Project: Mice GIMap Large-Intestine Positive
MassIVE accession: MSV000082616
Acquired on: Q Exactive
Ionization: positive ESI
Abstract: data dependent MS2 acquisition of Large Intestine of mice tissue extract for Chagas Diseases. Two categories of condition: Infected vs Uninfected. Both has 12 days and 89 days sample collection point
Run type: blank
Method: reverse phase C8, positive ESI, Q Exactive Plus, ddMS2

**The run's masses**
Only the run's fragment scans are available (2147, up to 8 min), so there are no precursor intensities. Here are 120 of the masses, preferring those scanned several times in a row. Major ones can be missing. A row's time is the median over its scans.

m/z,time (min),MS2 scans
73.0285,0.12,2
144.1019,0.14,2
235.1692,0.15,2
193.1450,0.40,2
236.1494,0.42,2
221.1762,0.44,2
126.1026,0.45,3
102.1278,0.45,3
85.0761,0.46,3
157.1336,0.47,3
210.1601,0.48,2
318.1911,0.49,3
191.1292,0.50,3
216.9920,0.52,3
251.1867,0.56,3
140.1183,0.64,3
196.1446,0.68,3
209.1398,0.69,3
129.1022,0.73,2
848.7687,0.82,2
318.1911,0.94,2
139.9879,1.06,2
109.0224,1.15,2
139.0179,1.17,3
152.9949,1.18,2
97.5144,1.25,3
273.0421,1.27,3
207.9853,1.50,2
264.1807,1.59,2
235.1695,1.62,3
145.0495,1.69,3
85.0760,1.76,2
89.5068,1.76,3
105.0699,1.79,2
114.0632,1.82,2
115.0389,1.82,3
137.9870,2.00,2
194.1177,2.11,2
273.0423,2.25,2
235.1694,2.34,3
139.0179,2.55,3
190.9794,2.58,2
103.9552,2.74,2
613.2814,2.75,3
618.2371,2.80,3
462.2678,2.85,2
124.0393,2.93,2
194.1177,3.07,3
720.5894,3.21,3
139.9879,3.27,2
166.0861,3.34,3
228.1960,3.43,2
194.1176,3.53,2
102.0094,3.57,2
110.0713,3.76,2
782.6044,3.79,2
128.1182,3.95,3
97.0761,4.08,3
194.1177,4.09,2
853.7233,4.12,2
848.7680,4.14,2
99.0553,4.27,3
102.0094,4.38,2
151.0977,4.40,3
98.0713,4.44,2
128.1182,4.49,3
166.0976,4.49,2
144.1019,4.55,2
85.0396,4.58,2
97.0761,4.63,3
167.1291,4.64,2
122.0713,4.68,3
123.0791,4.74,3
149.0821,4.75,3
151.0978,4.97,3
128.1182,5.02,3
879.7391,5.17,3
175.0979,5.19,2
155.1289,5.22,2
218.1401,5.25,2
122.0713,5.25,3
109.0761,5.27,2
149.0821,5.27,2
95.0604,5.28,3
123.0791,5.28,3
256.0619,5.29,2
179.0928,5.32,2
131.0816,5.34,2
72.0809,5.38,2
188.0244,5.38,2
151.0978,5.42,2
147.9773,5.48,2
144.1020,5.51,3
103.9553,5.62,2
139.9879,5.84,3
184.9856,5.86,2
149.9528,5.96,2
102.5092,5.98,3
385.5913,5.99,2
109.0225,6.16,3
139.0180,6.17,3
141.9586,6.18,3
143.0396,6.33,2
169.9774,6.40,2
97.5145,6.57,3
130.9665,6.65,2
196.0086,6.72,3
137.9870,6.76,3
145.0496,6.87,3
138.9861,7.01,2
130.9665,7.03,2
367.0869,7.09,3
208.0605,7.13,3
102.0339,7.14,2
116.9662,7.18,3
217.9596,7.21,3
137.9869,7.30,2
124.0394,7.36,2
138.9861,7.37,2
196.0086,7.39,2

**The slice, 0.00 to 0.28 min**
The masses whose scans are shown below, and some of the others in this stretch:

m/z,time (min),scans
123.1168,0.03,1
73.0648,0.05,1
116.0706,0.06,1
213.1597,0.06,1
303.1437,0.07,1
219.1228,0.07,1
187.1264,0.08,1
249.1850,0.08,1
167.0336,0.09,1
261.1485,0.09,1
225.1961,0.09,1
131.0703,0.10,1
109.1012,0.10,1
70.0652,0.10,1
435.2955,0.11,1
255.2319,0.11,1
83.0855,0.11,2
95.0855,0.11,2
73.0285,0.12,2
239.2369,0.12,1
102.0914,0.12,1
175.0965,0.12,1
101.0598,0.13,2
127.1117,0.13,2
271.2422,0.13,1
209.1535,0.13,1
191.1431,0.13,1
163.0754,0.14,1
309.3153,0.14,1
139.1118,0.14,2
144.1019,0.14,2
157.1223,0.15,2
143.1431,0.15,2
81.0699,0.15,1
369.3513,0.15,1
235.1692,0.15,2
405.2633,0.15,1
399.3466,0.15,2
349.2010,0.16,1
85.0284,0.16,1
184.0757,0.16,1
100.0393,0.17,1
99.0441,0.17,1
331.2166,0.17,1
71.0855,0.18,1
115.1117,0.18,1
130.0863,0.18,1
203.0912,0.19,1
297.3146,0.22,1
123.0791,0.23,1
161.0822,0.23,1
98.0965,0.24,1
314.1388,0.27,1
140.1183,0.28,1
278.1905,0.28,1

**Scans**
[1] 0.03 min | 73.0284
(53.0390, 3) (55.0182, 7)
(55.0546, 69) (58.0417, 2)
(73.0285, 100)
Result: Likely formula C3H4O2 ([M+H]+, ion C3H5O2+).

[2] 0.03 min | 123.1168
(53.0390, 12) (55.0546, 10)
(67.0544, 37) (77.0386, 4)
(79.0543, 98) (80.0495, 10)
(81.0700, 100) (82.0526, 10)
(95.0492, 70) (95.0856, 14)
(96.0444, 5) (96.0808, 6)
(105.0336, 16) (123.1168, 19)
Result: Composition C9H15+; not identified further. (p = 0.98).
Fragment ions: 123.1168 = C9H15+ precursor | 95.0856 = C7H11+ (C2H4 lost) | 81.0700 = C6H9+ (C3H6 lost) | 79.0543 = C6H7+ (C3H8 lost) | 67.0544 = C5H7+ (C4H8 lost) | 55.0546 = C4H7+ (C5H8 lost) | 53.0390 = C4H5+ (C5H10 lost)

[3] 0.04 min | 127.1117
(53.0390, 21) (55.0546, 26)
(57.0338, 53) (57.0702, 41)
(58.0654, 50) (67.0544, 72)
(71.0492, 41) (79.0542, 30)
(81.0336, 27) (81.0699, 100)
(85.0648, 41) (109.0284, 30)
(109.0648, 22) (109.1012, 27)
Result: Likely formula C8H14O ([M+H]+, ion C8H15O+). (p = 0.96).
Fragment ions: 109.1012 = C8H13+ (H2O lost) | 85.0648 = C5H9O+ (C3H6 lost) | 81.0699 = C6H9+ (C2H6O lost) | 79.0542 = C6H7+ | 71.0492 = C4H7O+ (C4H8 lost) | 67.0544 = C5H7+ (C3H8O lost) | 57.0702 = C4H9+ (C4H6O lost) | 57.0338 = C3H5O+ (C5H10 lost) | 55.0546 = C4H7+ (C4H8O lost) | 53.0390 = C4H5+ (C4H10O lost)

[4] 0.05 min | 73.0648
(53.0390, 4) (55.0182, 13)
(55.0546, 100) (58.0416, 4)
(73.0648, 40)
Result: Likely formula C4H8O ([M+H]+, ion C4H9O+). (p = 0.95).
Fragment ions: 73.0648 = C4H9O+ precursor | 55.0546 = C4H7+ (H2O lost)
Candidates for C4H8O [M+H]+, with the chance of each: Butanone, CCC(C)=O 0.47 | 2-methylpropanal, CC(C)C=O 0.11 | something else 0.42

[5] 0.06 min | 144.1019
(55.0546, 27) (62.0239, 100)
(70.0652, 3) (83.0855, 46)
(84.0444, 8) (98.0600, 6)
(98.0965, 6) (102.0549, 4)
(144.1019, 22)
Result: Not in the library, but it fragments like N-cyclohexylglycine (O=C(O)CNC1CCCCC1) offset by -14.0157 = -CH2. 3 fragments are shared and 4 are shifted. Ion C7H14NO2+, neutral C7H13NO2. Suggests one CH2 fewer (demethylated form or lower homolog). The formula is firmer than the structure.
Fragment ions: 144.1019 = C7H14NO2+ precursor | 98.0965 = C6H12N+ (CH2O2 lost) | 98.0600 = C5H8NO+ (C2H6O lost) | 83.0855 = C6H11+ (CH3NO2 lost) | 70.0652 = C4H8N+ (C3H6O2 lost) | 62.0239 = CH4NO2+ (C6H10 lost) | 55.0546 = C4H7+ (C3H7NO2 lost)

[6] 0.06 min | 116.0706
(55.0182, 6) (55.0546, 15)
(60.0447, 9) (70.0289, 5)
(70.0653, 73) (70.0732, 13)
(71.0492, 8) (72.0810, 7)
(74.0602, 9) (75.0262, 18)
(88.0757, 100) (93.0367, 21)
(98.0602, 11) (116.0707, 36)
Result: Level 3: related to the [M+H-H2O]+ ion of 5-aminolevulinic acid, NCC(=O)CCC(=O)O, with +H2 (+2.0157 Da). (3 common, 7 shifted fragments) Ion formula C5H10NO2+. The formula is firmer than the structure.
Fragment ions: 116.0707 = C5H10NO2+ precursor | 98.0602 = C5H8NO+ (H2O lost) | 88.0757 = C4H10NO+ (CO lost) | 74.0602 = C3H8NO+ (C2H2O lost) | 71.0492 = C4H7O+ (CH3NO lost) | 70.0653 = C4H8N+ (CH2O2 lost) | 60.0447 = C2H6NO+ (C3H4O lost) | 55.0546 = C4H7+ (CH3NO2 lost) | 55.0182 = C3H3O+ (C2H7NO lost)

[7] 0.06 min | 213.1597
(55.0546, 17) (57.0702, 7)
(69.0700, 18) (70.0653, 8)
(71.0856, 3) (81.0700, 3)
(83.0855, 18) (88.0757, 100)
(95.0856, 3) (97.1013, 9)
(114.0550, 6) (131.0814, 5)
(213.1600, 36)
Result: Likely formula C11H20N2O2 ([M+H]+, ion C11H21N2O2+). (p = 0.73).
Fragment ions: 213.1600 = C11H21N2O2+ precursor | 131.0814 = C5H11N2O2+ (C6H10 lost) | 114.0550 = C5H8NO2+ (C6H13N lost) | 97.1013 = C7H13+ (C4H8N2O2 lost) | 88.0757 = C4H10NO+ (C7H11NO lost) | 83.0855 = C6H11+ (C5H10N2O2 lost) | 70.0653 = C4H8N+ (C7H13NO2 lost) | 69.0700 = C5H9+ (C6H12N2O2 lost) | 57.0702 = C4H9+ (C7H12N2O2 lost) | 55.0546 = C4H7+ (C7H14N2O2 lost)

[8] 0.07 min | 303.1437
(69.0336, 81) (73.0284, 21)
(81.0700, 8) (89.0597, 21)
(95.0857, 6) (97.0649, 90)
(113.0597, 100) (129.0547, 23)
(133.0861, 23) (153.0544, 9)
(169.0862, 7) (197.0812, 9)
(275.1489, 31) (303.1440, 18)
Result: Ion formula probably C14H23O7+. (p = 0.83).
Fragment ions: 303.1440 = C14H23O7+ precursor | 275.1489 = C13H23O6+ (CO lost) | 197.0812 = C10H13O4+ (C4H10O3 lost) | 169.0862 = C9H13O3+ (C5H10O4 lost) | 153.0544 = C8H9O3+ (C6H14O4 lost) | 133.0861 = C6H13O3+ (C8H10O4 lost) | 129.0547 = C6H9O3+ (C8H14O4 lost) | 113.0597 = C6H9O2+ (C8H14O5 lost) | 97.0649 = C6H9O+ | 95.0857 = C7H11+ | 89.0597 = C4H9O2+ | 81.0700 = C6H9+ | 73.0284 = C3H5O2+ | 69.0336 = C4H5O+

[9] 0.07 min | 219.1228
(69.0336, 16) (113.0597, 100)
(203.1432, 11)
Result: Likely formula C10H18O5 ([M+H]+, ion C10H19O5+). (p = 0.97).
Fragment ions: 113.0597 = C6H9O2+ (C4H10O3 lost) | 69.0336 = C4H5O+ (C6H14O4 lost)

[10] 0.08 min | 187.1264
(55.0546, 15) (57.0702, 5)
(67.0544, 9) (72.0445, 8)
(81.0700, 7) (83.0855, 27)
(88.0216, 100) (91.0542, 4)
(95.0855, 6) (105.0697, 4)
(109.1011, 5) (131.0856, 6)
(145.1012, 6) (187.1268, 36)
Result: Likely 3-cyclohexyl-1,1-dimethylthiourea, CN(C)C(=S)NC1CCCCC1 (C9H18N2S, [M+H]+). (p = 0.72).
Fragment ions: 187.1268 = C9H19N2S+ precursor | 109.1011 = C8H13+ (CH6N2S lost) | 95.0855 = C7H11+ (C2H8N2S lost) | 88.0216 = C3H6NS+ (C6H13N lost) | 83.0855 = C6H11+ (*C1CCCCC1) | 81.0700 = C6H9+ (C3H10N2S lost) | 67.0544 = C5H7+ (C4H12N2S lost) | 57.0702 = C4H9+ (C5H10N2S lost) | 55.0546 = C4H7+ (C5H12N2S lost)
Candidates for C9H18N2S [M+H]+, with the chance of each: 3-cyclohexyl-1,1-dimethylthiourea, CN(C)C(=S)NC1CCCCC1 0.72 | something else 0.28

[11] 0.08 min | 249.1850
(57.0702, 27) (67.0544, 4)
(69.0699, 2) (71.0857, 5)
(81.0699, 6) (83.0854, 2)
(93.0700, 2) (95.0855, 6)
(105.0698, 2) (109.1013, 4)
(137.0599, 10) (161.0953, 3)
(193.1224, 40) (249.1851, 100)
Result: Tentatively 3',5'-Bis(tert-butyl)-4'-hydroxyacetophenone, CC(=O)c1cc(C(C)(C)C)c(O)c(C(C)(C)C)c1 or a related isomer (C16H24O2, [M+H]+). (p = 0.51).
Fragment ions: 249.1851 = C16H25O2+ precursor | 193.1224 = C12H17O2+ (C4H8 lost) | 161.0953 = C11H13O+ (C5H12O lost) | 137.0599 = C8H9O2+ (C8H16 lost) | 109.1013 = C8H13+ (C8H12O2 lost) | 105.0698 = C8H9+ (C8H16O2 lost) | 95.0855 = C7H11+ (C9H14O2 lost) | 93.0700 = C7H9+ (C9H16O2 lost) | 83.0854 = C6H11+ (C10H14O2 lost) | 81.0699 = C6H9+ (C10H16O2 lost) | 71.0857 = C5H11+ (C11H14O2 lost) | 69.0699 = C5H9+ (C11H16O2 lost) | 67.0544 = C5H7+ (C11H18O2 lost) | 57.0702 = C4H9+ (C12H16O2 lost)
Candidates for C16H24O2 [M+H]+, with the chance of each: 3',5'-Bis(tert-butyl)-4'-hydroxyacetophenone, CC(=O)c1cc(C(C)(C)C)c(O)c(C(C)(C)C)c1 0.31 | something else 0.69

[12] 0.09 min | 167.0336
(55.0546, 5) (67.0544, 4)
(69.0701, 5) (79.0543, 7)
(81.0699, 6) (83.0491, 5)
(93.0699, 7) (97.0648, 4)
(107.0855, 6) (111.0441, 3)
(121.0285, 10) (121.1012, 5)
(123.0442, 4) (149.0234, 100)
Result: Likely formula C8H6O4 ([M+H]+, ion C8H7O4+). (p = 0.96).
Fragment ions: 149.0234 = C8H5O3+ (H2O lost) | 123.0442 = C7H7O2+ (CO2 lost) | 121.0285 = C7H5O2+ (CH2O2 lost) | 83.0491 = C5H7O+ (C3O3 lost) | 79.0543 = C6H7+ (C2O4 lost)

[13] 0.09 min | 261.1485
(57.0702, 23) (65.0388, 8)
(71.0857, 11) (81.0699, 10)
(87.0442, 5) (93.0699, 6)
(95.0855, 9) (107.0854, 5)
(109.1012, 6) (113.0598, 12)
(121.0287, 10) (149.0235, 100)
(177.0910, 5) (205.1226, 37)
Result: Precursor ion composition C16H21O3+; no structure assigned.
Fragment ions: 205.1226 = C13H17O2+ (C3H4O lost) | 177.0910 = C11H13O2+ (C5H8O lost) | 149.0235 = C8H5O3+ (C8H16 lost) | 121.0287 = C7H5O2+ (C9H16O lost) | 113.0598 = C6H9O2+ (C10H12O lost) | 109.1012 = C8H13+ (C8H8O3 lost) | 107.0854 = C8H11+ (C8H10O3 lost) | 95.0855 = C7H11+ (C9H10O3 lost) | 93.0699 = C7H9+ (C9H12O3 lost) | 87.0442 = C4H7O2+ (C12H14O lost) | 81.0699 = C6H9+ (C10H12O3 lost) | 71.0857 = C5H11+ (C11H10O3 lost) | 65.0388 = C5H5+ (C11H16O3 lost) | 57.0702 = C4H9+

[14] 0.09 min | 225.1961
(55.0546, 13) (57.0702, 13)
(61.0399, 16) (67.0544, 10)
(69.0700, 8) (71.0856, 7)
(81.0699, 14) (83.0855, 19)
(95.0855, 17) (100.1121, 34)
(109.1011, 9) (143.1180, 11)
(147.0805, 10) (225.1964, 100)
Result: Likely formula C13H24N2O ([M+H]+, ion C13H25N2O+). (p = 0.95).
Fragment ions: 225.1964 = C13H25N2O+ precursor | 143.1180 = C7H15N2O+ (C6H10 lost) | 109.1011 = C8H13+ (C5H12N2O lost) | 100.1121 = C6H14N+ (C7H11NO lost) | 95.0855 = C7H11+ (C6H14N2O lost) | 83.0855 = C6H11+ (C7H14N2O lost) | 81.0699 = C6H9+ (C7H16N2O lost) | 71.0856 = C5H11+ (C8H14N2O lost) | 69.0700 = C5H9+ (C8H16N2O lost) | 67.0544 = C5H7+ (C8H18N2O lost) | 57.0702 = C4H9+ (C9H16N2O lost) | 55.0546 = C4H7+ (C9H18N2O lost)

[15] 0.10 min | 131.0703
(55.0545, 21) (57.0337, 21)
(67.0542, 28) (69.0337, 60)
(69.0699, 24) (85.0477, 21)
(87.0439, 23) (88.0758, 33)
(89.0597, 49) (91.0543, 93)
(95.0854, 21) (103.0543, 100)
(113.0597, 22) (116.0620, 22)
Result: Likely formula C6H10O3 ([M+H]+, ion C6H11O3+).

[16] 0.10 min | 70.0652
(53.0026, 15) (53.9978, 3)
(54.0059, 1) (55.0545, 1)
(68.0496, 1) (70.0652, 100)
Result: Ion formula probably C4H8N+.

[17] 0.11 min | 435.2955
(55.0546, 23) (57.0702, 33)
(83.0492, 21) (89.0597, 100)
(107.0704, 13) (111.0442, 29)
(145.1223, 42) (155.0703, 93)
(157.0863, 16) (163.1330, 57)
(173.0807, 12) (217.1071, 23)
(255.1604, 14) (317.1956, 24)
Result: Neutral formula C22H42O8 ([M+H]+); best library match Bis[2-(2-butoxyethoxy)ethyl] hexandioate, SMILES CCCCOCCOCCOC(=O)CCCCC(=O)OCCOCCOCCCC.
Fragment ions: 317.1956 = C16H29O6+ (*CCOC(=O)CCCCC(=O)OCCOCCOCCCC) | 217.1071 = C10H17O5+ | 173.0807 = C8H13O4+ | 163.1330 = C8H19O3+ (*OCCOCCOCCCC) | 157.0863 = C8H13O3+ | 155.0703 = C8H11O3+ | 145.1223 = C8H17O2+ (*CCOCCOCCCC) | 111.0442 = C6H7O2+ | 107.0704 = C4H11O3+ | 89.0597 = C4H9O2+ | 83.0492 = C5H7O+ | 57.0702 = C4H9+ (*CCCC) | 55.0546 = C4H7+

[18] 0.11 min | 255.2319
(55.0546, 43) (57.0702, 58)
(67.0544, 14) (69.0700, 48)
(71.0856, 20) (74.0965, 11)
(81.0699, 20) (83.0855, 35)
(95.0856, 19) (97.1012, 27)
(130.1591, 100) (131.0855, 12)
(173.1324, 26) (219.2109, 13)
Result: Composition C16H31O2+; not identified further. (p = 1.00).
Fragment ions: 219.2109 = C16H27+ (2 H2O lost) | 97.1012 = C7H13+ (C9H18O2 lost) | 95.0856 = C7H11+ (C9H20O2 lost) | 83.0855 = C6H11+ (C10H20O2 lost) | 81.0699 = C6H9+ (C10H22O2 lost) | 71.0856 = C5H11+ (C11H20O2 lost) | 69.0700 = C5H9+ (C11H22O2 lost) | 67.0544 = C5H7+ (C11H24O2 lost) | 57.0702 = C4H9+ (C12H22O2 lost) | 55.0546 = C4H7+

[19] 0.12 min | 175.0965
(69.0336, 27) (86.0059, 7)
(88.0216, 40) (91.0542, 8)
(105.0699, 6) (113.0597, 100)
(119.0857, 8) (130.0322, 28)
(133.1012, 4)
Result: Likely formula C8H14O4 ([M+H]+, ion C8H15O4+). (p = 0.89).
Fragment ions: 113.0597 = C6H9O2+ (C2H6O2 lost) | 91.0542 = C7H7+ | 69.0336 = C4H5O+ (C4H10O3 lost)
Candidates for C8H14O4 [M+H]+, with the chance of each: 2-(2-hydroxyethoxy)ethyl (E)-but-2-enoate, CC=CC(=O)OCCOCCO 0.14 | 2-(2-hydroxyethoxy)ethyl 2-methylprop-2-enoate, C=C(C)C(=O)OCCOCCO 0.11 | 2-[4-(2-hydroxyethoxy)but-2-ynoxy]ethanol, OCCOCC#CCOCCO 0.04 | O=C(OCCOCCO)C1CC1 (in silico) 0.03 | something else 0.68

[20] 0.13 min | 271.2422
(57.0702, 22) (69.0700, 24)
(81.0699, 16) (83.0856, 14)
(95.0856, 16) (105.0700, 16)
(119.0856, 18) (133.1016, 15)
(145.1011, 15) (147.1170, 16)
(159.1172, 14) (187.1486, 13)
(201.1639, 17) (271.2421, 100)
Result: Composition C20H31+; not identified further. (p = 1.00).
Fragment ions: 271.2421 = C20H31+ precursor | 201.1639 = C15H21+ (C5H10 lost) | 187.1486 = C14H19+ (C6H12 lost) | 159.1172 = C12H15+ (C8H16 lost) | 147.1170 = C11H15+ (C9H16 lost) | 145.1011 = C11H13+ (C9H18 lost) | 133.1016 = C10H13+ (C10H18 lost) | 119.0856 = C9H11+ (C11H20 lost) | 105.0700 = C8H9+ (C12H22 lost) | 95.0856 = C7H11+ (C13H20 lost) | 83.0856 = C6H11+ (C14H20 lost) | 81.0699 = C6H9+ (C14H22 lost) | 69.0700 = C5H9+ | 57.0702 = C4H9+

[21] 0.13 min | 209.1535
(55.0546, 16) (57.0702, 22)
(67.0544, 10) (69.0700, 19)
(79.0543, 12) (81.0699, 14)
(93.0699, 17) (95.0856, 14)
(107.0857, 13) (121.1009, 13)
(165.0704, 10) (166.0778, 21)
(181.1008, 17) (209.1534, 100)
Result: By mass alone: 121.1009 C9H13+, 107.0857 C8H11+, 95.0856 C7H11+, 93.0699 C7H9+, 81.0699 C6H9+, 79.0543 C6H7+, 69.0700 C5H9+, 67.0544 C5H7+, 57.0702 C4H9+, 55.0546 C4H7+.

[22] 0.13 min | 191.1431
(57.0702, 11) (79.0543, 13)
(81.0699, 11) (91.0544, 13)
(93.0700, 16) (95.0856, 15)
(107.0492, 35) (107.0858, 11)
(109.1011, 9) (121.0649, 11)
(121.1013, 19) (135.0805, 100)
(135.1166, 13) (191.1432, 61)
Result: Composition C13H19O+; not identified further. (p = 0.98).
Fragment ions: 191.1432 = C13H19O+ precursor | 135.1166 = C10H15+ (C3H4O lost) | 135.0805 = C9H11O+ (C4H8 lost) | 121.1013 = C9H13+ (C4H6O lost) | 121.0649 = C8H9O+ (C5H10 lost) | 109.1011 = C8H13+ (C5H6O lost) | 107.0858 = C8H11+ (C5H8O lost) | 107.0492 = C7H7O+ (C6H12 lost) | 95.0856 = C7H11+ (C6H8O lost) | 93.0700 = C7H9+ (C6H10O lost) | 91.0544 = C7H7+ (C6H12O lost) | 81.0699 = C6H9+ (C7H10O lost) | 79.0543 = C6H7+ (C7H12O lost) | 57.0702 = C4H9+ (C9H10O lost)

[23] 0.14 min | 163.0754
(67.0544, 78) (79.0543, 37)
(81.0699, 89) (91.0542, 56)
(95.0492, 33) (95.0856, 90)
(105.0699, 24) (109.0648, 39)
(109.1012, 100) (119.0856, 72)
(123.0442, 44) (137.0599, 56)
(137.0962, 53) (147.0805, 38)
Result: Composition C10H11O2+; not identified further. (p = 1.00).
Fragment ions: 137.0599 = C8H9O2+ (C2H2 lost) | 123.0442 = C7H7O2+ (C3H4 lost) | 119.0856 = C9H11+ (CO2 lost) | 109.0648 = C7H9O+ (C3H2O lost) | 105.0699 = C8H9+ (C2H2O2 lost) | 95.0492 = C6H7O+ (C4H4O lost) | 91.0542 = C7H7+ (C3H4O2 lost) | 81.0699 = C6H9+ (C4H2O2 lost) | 79.0543 = C6H7+ (C4H4O2 lost) | 67.0544 = C5H7+ (C5H4O2 lost)
Candidates for C10H12O3 [M+H-H2O]+, with the chance of each: Propylparaben, CCCOC(=O)c1ccc(O)cc1 0.20 | something else 0.80

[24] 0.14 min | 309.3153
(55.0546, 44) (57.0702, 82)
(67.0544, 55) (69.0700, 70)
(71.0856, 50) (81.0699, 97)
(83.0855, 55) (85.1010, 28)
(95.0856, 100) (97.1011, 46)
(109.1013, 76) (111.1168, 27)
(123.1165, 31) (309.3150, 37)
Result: Composition C21H41O+; not identified further. (p = 0.99).
Fragment ions: 309.3150 = C21H41O+ precursor | 123.1165 = C9H15+ (C12H26O lost) | 111.1168 = C8H15+ (C13H26O lost) | 109.1013 = C8H13+ | 97.1011 = C7H13+ | 95.0856 = C7H11+ | 85.1010 = C6H13+ | 83.0855 = C6H11+ | 81.0699 = C6H9+ | 71.0856 = C5H11+ | 69.0700 = C5H9+ | 67.0544 = C5H7+ | 57.0702 = C4H9+ | 55.0546 = C4H7+

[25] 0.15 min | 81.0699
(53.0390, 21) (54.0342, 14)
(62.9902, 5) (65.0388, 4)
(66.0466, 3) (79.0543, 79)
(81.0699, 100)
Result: Composition C6H9+; not identified further.

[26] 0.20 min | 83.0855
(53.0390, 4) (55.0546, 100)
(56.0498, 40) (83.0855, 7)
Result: Composition C6H11+; not identified further. (p = 0.99).
Fragment ions: 83.0855 = C6H11+ precursor | 55.0546 = C4H7+ (C2H4 lost) | 53.0390 = C4H5+ (C2H6 lost)

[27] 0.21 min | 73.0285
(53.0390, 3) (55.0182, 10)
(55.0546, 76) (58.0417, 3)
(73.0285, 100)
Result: Likely formula C3H4O2 ([M+H]+, ion C3H5O2+).

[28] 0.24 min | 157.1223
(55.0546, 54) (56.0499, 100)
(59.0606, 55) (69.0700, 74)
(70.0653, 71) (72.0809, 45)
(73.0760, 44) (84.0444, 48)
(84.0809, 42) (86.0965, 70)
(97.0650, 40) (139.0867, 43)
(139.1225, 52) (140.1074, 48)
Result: By mass alone: 97.0650 C6H9O+, 86.0965 C5H12N+, 84.0809 C5H10N+, 84.0444 C4H6NO+, 69.0700 C5H9+, 55.0546 C4H7+.

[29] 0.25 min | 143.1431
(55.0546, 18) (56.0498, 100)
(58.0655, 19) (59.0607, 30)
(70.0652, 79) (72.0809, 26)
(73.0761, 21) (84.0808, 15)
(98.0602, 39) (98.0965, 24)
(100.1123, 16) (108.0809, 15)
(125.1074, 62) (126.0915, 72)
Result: By mass alone: 100.1123 C6H14N+, 98.0965 C6H12N+, 84.0808 C5H10N+, 73.0761 C3H9N2+, 72.0809 C4H10N+, 70.0652 C4H8N+, 55.0546 C4H7+.

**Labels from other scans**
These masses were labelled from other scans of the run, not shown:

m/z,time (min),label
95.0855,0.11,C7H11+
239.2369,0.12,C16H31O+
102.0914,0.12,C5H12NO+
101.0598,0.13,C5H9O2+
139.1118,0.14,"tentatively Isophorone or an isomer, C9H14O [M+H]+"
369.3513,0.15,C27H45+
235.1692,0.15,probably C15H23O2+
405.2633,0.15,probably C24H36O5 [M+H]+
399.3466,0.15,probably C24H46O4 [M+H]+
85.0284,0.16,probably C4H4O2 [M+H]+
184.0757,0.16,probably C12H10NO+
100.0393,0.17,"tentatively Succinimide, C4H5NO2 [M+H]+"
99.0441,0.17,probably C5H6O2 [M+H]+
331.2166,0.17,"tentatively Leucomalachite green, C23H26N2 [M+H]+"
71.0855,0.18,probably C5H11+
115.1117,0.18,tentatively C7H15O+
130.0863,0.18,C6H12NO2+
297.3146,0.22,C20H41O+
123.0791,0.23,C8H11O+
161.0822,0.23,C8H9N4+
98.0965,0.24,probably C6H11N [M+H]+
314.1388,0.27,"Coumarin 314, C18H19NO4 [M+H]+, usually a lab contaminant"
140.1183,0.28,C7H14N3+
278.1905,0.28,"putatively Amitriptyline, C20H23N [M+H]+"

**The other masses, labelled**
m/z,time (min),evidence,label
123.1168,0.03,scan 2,C9H15+
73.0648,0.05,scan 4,probably C4H8O [M+H]+
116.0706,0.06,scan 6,C5H10NO2+
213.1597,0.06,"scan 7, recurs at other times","probably C11H20N2O2 [M+H]+ (perhaps background, or a peak's tail)"
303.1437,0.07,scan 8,tentatively C14H23O7+
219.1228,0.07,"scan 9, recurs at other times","probably C10H18O5 [M+H]+ (perhaps background, or a peak's tail)"
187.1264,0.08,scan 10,"likely 3-cyclohexyl-1,1-dimethylthiourea, C9H18N2S [M+H]+"
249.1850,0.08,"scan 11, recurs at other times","tentatively 3',5'-Bis(tert-butyl)-4'-hydroxyacetophenone or an isomer, C16H24O2 [M+H]+, usually a lab contaminant (perhaps background, or a peak's tail)"
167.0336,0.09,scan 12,probably C8H6O4 [M+H]+
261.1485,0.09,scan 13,C16H21O3+
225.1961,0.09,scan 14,probably C13H24N2O [M+H]+
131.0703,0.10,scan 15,probably C6H10O3 [M+H]+
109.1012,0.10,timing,probably [M+H-H2O]+ of the molecule that gives 127.1117 (C8H14O)
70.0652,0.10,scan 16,tentatively C4H8N+
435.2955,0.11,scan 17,"putatively Bis[2-(2-butoxyethoxy)ethyl] hexandioate, C22H42O8 [M+H]+, usually a lab contaminant"
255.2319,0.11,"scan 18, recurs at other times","C16H31O2+ (perhaps background, or a peak's tail)"
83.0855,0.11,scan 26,C6H11+
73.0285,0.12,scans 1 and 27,probably C3H4O2 [M+H]+
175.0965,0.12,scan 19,probably C8H14O4 [M+H]+
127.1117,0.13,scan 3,probably C8H14O [M+H]+
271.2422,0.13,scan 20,C20H31+
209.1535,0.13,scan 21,no label
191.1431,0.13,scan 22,C13H19O+
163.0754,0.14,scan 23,C10H11O2+
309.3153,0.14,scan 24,C21H41O+
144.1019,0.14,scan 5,C7H14NO2+
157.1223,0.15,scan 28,no label
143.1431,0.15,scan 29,no label
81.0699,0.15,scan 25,probably C6H9+
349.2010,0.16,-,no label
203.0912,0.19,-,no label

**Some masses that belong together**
- At 0.13 min, 2 masses probably come from one molecule, C8H14O: 127.1117 [M+H]+ and 109.1012 [M+H-H2O]+.